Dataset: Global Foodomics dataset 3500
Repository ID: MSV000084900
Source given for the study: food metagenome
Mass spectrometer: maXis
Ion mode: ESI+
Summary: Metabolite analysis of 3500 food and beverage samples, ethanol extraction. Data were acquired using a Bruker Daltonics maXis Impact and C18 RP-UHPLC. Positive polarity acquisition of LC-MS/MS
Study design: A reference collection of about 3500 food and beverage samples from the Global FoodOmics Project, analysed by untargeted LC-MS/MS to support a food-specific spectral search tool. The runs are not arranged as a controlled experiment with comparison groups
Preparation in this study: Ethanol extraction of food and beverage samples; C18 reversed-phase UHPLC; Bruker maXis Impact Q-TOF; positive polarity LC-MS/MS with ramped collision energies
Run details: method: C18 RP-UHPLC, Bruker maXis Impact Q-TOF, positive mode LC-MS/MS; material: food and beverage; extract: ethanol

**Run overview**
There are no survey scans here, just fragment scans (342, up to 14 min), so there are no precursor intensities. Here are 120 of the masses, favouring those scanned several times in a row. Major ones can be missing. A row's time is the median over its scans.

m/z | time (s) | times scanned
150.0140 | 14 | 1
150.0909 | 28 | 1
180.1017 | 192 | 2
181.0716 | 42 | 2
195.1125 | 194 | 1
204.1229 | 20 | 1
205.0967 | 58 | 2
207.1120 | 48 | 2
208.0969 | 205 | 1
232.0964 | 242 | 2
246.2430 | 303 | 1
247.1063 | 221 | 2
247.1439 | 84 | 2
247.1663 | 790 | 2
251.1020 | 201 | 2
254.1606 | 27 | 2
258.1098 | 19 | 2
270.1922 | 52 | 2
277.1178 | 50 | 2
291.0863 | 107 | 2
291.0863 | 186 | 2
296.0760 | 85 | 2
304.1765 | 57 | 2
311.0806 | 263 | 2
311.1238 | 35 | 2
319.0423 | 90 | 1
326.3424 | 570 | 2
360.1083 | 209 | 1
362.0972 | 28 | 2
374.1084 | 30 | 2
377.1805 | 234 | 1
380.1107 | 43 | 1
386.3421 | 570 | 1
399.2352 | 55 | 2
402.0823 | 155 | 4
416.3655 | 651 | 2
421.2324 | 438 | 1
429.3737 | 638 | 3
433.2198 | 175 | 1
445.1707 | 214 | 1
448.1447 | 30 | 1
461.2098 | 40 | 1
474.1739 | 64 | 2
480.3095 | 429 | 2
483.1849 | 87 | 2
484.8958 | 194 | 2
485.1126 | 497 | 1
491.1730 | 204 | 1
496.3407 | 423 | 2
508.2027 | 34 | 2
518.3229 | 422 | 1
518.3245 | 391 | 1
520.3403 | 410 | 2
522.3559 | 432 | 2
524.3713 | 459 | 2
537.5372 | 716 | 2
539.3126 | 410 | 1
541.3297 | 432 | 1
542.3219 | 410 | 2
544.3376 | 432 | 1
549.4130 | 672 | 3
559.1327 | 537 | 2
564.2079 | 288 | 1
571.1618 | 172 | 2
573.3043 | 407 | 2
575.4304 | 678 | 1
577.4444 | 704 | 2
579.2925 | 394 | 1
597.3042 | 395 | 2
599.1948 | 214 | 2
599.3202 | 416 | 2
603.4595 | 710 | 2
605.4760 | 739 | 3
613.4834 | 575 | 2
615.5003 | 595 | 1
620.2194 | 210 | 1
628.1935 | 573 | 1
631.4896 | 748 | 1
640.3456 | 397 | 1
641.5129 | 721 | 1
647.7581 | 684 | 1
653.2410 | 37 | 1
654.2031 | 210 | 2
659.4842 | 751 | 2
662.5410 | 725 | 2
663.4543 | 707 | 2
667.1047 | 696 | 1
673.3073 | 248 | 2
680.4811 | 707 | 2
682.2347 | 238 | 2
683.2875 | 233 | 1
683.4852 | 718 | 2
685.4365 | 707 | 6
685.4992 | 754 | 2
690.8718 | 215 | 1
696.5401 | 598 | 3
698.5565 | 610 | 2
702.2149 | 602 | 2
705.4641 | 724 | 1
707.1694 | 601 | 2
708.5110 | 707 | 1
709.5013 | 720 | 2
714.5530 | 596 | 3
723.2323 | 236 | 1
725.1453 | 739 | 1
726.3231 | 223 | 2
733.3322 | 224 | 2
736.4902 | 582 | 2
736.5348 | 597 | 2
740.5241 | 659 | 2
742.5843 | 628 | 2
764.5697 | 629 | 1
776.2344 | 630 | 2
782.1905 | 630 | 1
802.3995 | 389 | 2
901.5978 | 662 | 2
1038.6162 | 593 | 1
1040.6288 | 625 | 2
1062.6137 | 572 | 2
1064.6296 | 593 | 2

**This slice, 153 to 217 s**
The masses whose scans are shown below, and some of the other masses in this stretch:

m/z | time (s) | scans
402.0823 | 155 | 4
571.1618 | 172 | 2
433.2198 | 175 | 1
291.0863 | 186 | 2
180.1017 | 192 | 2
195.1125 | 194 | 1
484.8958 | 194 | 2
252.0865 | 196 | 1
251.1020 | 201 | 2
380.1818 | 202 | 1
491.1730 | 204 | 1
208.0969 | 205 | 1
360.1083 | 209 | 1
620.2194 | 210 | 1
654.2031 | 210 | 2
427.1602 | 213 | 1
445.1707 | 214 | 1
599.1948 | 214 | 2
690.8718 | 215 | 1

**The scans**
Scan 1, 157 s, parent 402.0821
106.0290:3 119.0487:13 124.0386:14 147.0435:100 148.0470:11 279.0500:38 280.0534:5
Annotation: C19H16NO9+; most likely C19H15NO9 as [M+H]+. No structure assigned. Class: Carboxylic acids and derivatives.
Peak assignments:
  279.0500 C13H11O7+
  147.0435 C9H7O2+
  124.0386 C6H6NO2+
  119.0487 C8H7O+
Chance of each structure for C19H15NO9 [M+H]+:
  O=C(C=Cc1ccc(O)cc1)OC(C(=O)O)C(OC(=O)c1cccnc1)C(=O)O (in silico), p=0.21
  something else, p=0.79

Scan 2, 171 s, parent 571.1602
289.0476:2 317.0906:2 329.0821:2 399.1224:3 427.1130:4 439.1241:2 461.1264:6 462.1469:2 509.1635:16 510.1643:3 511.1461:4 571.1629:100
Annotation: C23H32NaO15+; most likely C23H32O15 as [M+Na]+. No structure assigned. This scan alone may not settle the call.
Peak assignments:
  571.1629 precursor
  509.1635 C22H30NaO12+
  462.1469 C21H27NaO10+•
  439.1241 C20H23O11+
  399.1224 C16H24NaO10+
  329.0821 C12H18NaO9+
Chance of each structure for C23H32O15 [M+Na]+:
  CC(O)(CC(=O)O)CC(=O)OCC1OC(Oc2ccc(O)cc2)C(OC2OCC(O)(CO)C2O)C(O)C1O (in silico), p=0.17
  something else, p=0.83

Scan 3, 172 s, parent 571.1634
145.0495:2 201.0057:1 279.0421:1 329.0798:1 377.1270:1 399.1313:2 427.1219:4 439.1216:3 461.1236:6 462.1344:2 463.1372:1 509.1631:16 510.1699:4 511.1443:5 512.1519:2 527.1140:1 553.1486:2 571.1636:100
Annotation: C23H32NaO15+; most likely C23H32O15 as [M+Na]+. No structure assigned.
Peak assignments:
  571.1636 precursor
  553.1486 C23H30NaO14+
  511.1443 C23H27O13+
  510.1699 C22H31NaO12+•
  509.1631 C22H30NaO12+
  463.1372 C17H28NaO13+
  461.1236 C17H26NaO13+
  377.1270 C12H25O13+
  145.0495 C6H9O4+
Chance of each structure for C23H32O15 [M+Na]+:
  CC(O)(CC(=O)O)CC(=O)OCC1OC(Oc2ccc(O)cc2)C(OC2OCC(O)(CO)C2O)C(O)C1O (in silico), p=0.19
  something else, p=0.81

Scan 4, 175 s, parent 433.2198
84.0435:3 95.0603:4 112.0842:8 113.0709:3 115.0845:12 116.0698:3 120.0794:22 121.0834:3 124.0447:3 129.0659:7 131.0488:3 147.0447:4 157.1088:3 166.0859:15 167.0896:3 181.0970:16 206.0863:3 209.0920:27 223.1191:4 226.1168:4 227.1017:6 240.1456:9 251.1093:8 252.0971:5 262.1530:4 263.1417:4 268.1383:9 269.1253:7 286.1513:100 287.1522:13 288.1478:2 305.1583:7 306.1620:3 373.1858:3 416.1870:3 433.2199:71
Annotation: C20H29N6O5+; most likely C20H28N6O5 as [M+H]+. No structure assigned.
Peak assignments:
  433.2199 precursor
  305.1583 C15H21N4O3+
  268.1383 C11H18N5O3+
  252.0971 C11H14N3O4+
  251.1093 C6H15N6O5+
  226.1168 C10H16N3O3+
  209.0920 C10H13N2O3+
  181.0970 C9H13N2O2+
  166.0859 C9H12NO2+
  129.0659 C5H9N2O2+
  120.0794 C8H10N+
  95.0603 C5H7N2+
Chance of each structure:
  N=C(N)NCCCC(NC(=O)C1CCC(=O)N1)C(=O)NC(Cc1ccccc1)C(=O)O as [M+H]+ (in silico), p=0.14
  Glu-Arg-Phe, NC(N)=NCCCC(NC(=O)C(N)CCC(=O)O)C(=O)NC(Cc1ccccc1)C(=O)O as [M+H-H2O]+, p=0.04
  something else, p=0.82

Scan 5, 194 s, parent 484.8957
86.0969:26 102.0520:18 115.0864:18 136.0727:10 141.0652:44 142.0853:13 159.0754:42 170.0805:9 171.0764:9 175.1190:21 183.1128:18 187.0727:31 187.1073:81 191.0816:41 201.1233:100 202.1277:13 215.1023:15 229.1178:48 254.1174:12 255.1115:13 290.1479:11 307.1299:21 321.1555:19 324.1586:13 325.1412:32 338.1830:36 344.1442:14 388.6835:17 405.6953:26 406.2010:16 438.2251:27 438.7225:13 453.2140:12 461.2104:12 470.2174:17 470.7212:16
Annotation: Fragments with one fitting formula: 159.0754 C6H11N2O3+, 141.0652 C6H9N2O2+, 115.0864 C5H11N2O+, 86.0969 C5H12N+. Commonly read as 86.0969 (leucine or isoleucine immonium), though other structures fit.

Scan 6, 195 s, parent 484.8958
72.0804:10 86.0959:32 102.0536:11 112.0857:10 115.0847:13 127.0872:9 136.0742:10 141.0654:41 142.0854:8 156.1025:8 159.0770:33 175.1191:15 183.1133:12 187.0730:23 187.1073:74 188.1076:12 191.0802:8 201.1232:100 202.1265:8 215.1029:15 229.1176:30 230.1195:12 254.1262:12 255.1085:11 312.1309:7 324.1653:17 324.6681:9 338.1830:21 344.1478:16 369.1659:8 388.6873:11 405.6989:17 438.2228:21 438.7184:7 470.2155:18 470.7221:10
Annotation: Fragments with one fitting formula: 112.0857 C5H10N3+, 102.0536 C4H8NO2+, 86.0959 C5H12N+, 72.0804 C4H10N+. Commonly read as 86.0959 (leucine or isoleucine immonium), though other structures fit.

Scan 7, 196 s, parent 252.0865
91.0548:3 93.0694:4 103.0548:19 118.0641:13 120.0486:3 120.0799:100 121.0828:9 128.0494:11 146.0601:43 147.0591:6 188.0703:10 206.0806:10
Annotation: [M+H]+ of C12H13NO5; best candidate, uncertain: n-carboxyacetyl-d-phenylalanine, O=C(O)CC(=O)NC(Cc1ccccc1)C(=O)O.
Peak assignments:
  206.0806 C11H12NO3+
  188.0703 C11H10NO2+
  146.0601 C9H8NO+
  128.0494 C9H6N+
  120.0799 C8H10N+
  118.0641 C8H8N+
  103.0548 C8H7+
Chance of each structure for C12H13NO5 [M+H]+:
  n-carboxyacetyl-d-phenylalanine, O=C(O)CC(=O)NC(Cc1ccccc1)C(=O)O, p=0.52
  something else, p=0.48

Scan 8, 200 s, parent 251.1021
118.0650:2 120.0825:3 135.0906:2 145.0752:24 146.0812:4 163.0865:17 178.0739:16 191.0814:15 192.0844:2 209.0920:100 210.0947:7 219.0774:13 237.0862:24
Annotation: C12H15N2O4+; most likely C12H14N2O4 as [M+H]+. No structure assigned.
Peak assignments:
  237.0862 C11H13N2O4+
  209.0920 C10H13N2O3+
  191.0814 C10H11N2O2+
  178.0739 C9H10N2O2+•
  163.0865 C9H11N2O+
  145.0752 C9H9N2+
Chance of each structure for C12H14N2O4 [M+H]+:
  COC(=O)c1cc(N2CCCC2C(=O)O)ccn1, p=0.17
  COC(=O)c1ccc(N2CCCC2C(=O)O)cn1 (in silico), p=0.13
  something else, p=0.70

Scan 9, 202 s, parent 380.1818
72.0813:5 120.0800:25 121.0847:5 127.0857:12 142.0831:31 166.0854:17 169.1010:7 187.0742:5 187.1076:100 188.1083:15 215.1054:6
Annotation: [M+H]+ of C18H25N3O6; a weak lead is Asp-Val-Phe, CC(C)C(NC(=O)C(N)CC(=O)O)C(=O)NC(Cc1ccccc1)C(=O)O or something close to it.
Peak assignments:
  215.1054 C14H15O2+
  187.1076 C8H15N2O3+
  187.0742 C12H11O2+
  169.1010 C13H13+
  166.0854 C9H12NO2+
  127.0857 C6H11N2O+
  120.0800 C8H10N+
  72.0813 C4H10N+

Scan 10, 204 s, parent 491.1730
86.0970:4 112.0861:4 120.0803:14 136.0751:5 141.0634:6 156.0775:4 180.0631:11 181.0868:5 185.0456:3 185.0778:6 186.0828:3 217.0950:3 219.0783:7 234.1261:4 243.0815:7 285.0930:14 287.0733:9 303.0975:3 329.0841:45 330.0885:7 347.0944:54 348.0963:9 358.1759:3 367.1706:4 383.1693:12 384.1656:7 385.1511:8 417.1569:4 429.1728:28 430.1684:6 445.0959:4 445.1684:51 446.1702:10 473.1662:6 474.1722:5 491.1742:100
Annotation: Formula only (level 4): C21H21F3N8O3, [M+H]+.
Peak assignments:
  491.1742 precursor
  473.1662 C21H20F3N8O2+
  445.1684 C20H20F3N8O+
  429.1728 C20H20F3N8+
  384.1656 C17H20N8O3+•
  181.0868 C8H10FN4+
  156.0775 C3H11FN3O3+
  136.0751 C8H10NO+
  120.0803 C8H10N+
  112.0861 C5H10N3+
  86.0970 C5H12N+

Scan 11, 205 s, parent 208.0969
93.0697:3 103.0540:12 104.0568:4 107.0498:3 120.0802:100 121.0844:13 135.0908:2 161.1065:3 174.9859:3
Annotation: Likely N-acetylphenylalanine, CC(=O)NC(Cc1ccccc1)C(=O)O (C11H13NO3, [M+H]+). Class: Carboxylic acids and derivatives.
Peak assignments:
  120.0802 C8H10N+ phenylalanine immonium
  103.0540 C8H7+
Chance of each structure for C11H13NO3 [M+H]+:
  N-acetylphenylalanine, CC(=O)NC(Cc1ccccc1)C(=O)O, p=0.89
  something else, p=0.11

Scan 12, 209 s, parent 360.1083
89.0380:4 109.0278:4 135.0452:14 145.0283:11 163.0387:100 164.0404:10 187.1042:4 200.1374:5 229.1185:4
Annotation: Ion formula C18H18NO7+; adduct and structure open.
Peak assignments:
  163.0387 C9H7O3+
  145.0283 C9H5O2+
  89.0380 C7H5+

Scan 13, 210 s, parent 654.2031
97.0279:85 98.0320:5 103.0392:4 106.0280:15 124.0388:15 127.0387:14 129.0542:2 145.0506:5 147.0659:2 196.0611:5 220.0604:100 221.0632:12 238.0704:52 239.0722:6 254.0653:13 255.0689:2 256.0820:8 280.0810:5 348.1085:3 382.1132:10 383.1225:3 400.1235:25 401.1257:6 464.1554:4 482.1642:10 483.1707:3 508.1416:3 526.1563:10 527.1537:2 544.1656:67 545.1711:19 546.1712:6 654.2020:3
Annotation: Ion formula probably C29H36NO16+.
Peak assignments:
  654.2020 precursor
  544.1656 C23H30NO14+
  526.1563 C23H28NO13+
  482.1642 C22H28NO11+
  464.1554 C22H26NO10+
  400.1235 C17H22NO10+
  382.1132 C17H20NO9+
  280.0810 C13H14NO6+
  256.0820 C11H14NO6+
  254.0653 C11H12NO6+
  238.0704 C11H12NO5+
  220.0604 C11H10NO4+
  127.0387 C6H7O3+
  124.0388 C6H6NO2+
  106.0280 C6H4NO+
  103.0392 C4H7O3+
  97.0279 C5H5O2+

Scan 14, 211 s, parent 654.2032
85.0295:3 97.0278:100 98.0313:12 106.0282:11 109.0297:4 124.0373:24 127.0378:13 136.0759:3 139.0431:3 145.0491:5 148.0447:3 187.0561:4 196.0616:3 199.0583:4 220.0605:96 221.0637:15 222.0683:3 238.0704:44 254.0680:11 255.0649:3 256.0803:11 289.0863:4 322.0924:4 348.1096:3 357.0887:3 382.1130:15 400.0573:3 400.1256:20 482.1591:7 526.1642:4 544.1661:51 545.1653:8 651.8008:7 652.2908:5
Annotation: Ion formula probably C29H36NO16+.
Peak assignments:
  545.1653 C27H29O12+
  544.1661 C23H30NO14+
  382.1130 C17H20NO9+
  256.0803 C11H14NO6+
  238.0704 C11H12NO5+
  220.0605 C11H10NO4+
  145.0491 C6H9O4+
  127.0378 C6H7O3+
  106.0282 C6H4NO+
  97.0278 C5H5O2+

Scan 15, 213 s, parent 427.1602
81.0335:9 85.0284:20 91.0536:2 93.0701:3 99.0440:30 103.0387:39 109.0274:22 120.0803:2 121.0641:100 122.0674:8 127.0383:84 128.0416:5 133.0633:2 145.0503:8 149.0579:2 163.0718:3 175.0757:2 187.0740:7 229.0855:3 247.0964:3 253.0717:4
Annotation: Ion formula C20H27O10+; adduct and structure open.
Peak assignments:
  187.0740 C12H11O2+
  127.0383 C6H7O3+
  121.0641 C8H9O+
  109.0274 C6H5O2+
  103.0387 C4H7O3+
  99.0440 C5H7O2+
  85.0284 C4H5O2+
  81.0335 C5H5O+
Chance of each structure for C20H28O11 [M+H-H2O]+:
  CC(O)(CC(=O)O)CC(=O)OCC1OC(Oc2ccc(CCO)cc2)C(O)C(O)C1O, p=0.21
  something else, p=0.79

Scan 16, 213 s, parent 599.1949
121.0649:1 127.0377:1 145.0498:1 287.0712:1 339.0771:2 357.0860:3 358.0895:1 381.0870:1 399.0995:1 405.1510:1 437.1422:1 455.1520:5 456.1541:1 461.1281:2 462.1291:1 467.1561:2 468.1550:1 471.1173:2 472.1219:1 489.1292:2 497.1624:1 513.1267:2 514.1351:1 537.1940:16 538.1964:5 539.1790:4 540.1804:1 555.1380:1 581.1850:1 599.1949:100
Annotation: C25H36NaO15+; most likely C25H36O15 as [M+Na]+. No structure assigned.
Peak assignments:
  599.1949 precursor
  581.1850 C25H34NaO14+
  537.1940 C24H34NaO12+
  461.1281 C19H25O13+
  381.0870 C10H21O15+
  339.0771 C8H19O14+
  145.0498 C6H9O4+
  127.0377 C6H7O3+
Chance of each structure for C25H36O15 [M+Na]+:
  CC(O)(CC(=O)O)CC(=O)OCC1OC(OCCc2ccc(O)cc2)C(OC2OCC(O)(CO)C2O)C(O)C1O, p=0.21
  something else, p=0.79

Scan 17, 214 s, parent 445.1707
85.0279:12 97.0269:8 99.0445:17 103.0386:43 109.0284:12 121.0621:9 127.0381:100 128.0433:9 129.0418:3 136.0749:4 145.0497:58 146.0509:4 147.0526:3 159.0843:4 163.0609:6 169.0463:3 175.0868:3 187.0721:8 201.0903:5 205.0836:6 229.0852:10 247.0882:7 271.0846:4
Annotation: C20H29O11+; most likely C20H28O11 as [M+H]+. No structure assigned. Class: Saccharolipids.
Peak assignments:
  229.0852 C14H13O3+
  201.0903 C13H13O2+
  145.0497 C6H9O4+
  127.0381 C6H7O3+
  109.0284 C6H5O2+
  103.0386 C4H7O3+
  99.0445 C5H7O2+
  85.0279 C4H5O2+
Chance of each structure for C20H28O11 [M+H]+:
  CC(O)(CC(=O)O)CC(=O)OCC1OC(OCCc2ccc(O)cc2)C(O)C(O)C1O (in silico), p=0.21
  CC(O)(CC(=O)O)CC(=O)OCC1OC(Oc2ccc(CCO)cc2)C(O)C(O)C1O, p=0.04
  something else, p=0.75

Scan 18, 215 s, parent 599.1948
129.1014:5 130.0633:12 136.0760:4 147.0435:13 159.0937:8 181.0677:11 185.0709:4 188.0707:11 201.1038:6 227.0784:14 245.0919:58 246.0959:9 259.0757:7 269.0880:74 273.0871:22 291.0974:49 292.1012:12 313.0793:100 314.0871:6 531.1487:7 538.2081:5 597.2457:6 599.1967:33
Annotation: Ion formula probably C25H36NaO15+. This scan alone may not settle the call.

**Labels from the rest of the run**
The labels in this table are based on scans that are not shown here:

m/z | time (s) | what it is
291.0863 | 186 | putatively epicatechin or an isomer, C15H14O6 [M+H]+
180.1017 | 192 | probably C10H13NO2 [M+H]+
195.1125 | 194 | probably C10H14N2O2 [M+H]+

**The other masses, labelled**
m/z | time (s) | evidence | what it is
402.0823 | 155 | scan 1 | probably C19H15NO9 [M+H]+
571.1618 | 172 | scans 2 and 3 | probably C23H32O15 [M+Na]+
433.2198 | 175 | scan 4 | probably C20H28N6O5 [M+H]+
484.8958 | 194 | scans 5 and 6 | unknown
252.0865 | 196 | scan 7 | tentatively n-carboxyacetyl-d-phenylalanine, C12H13NO5 [M+H]+
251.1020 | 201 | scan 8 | probably C12H14N2O4 [M+H]+
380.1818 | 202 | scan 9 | tentatively Asp-Val-Phe or an isomer, C18H25N3O6 [M+H]+
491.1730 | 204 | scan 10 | probably C21H21F3N8O3 [M+H]+
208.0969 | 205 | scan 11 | likely N-acetylphenylalanine, C11H13NO3 [M+H]+
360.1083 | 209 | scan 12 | C18H18NO7+
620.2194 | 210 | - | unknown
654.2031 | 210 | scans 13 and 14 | tentatively C29H36NO16+
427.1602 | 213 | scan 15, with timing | probably [M+H-H2O]+ of the molecule that gives 445.1707 (C20H28O11)
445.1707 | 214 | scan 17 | probably C20H28O11 [M+H]+
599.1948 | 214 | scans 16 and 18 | probably C25H36O15 [M+Na]+
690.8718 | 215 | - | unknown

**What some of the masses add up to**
- At 214 s, 2 masses probably come from one molecule, C20H28O11: 445.1707 [M+H]+ and 427.1602 [M+H-H2O]+.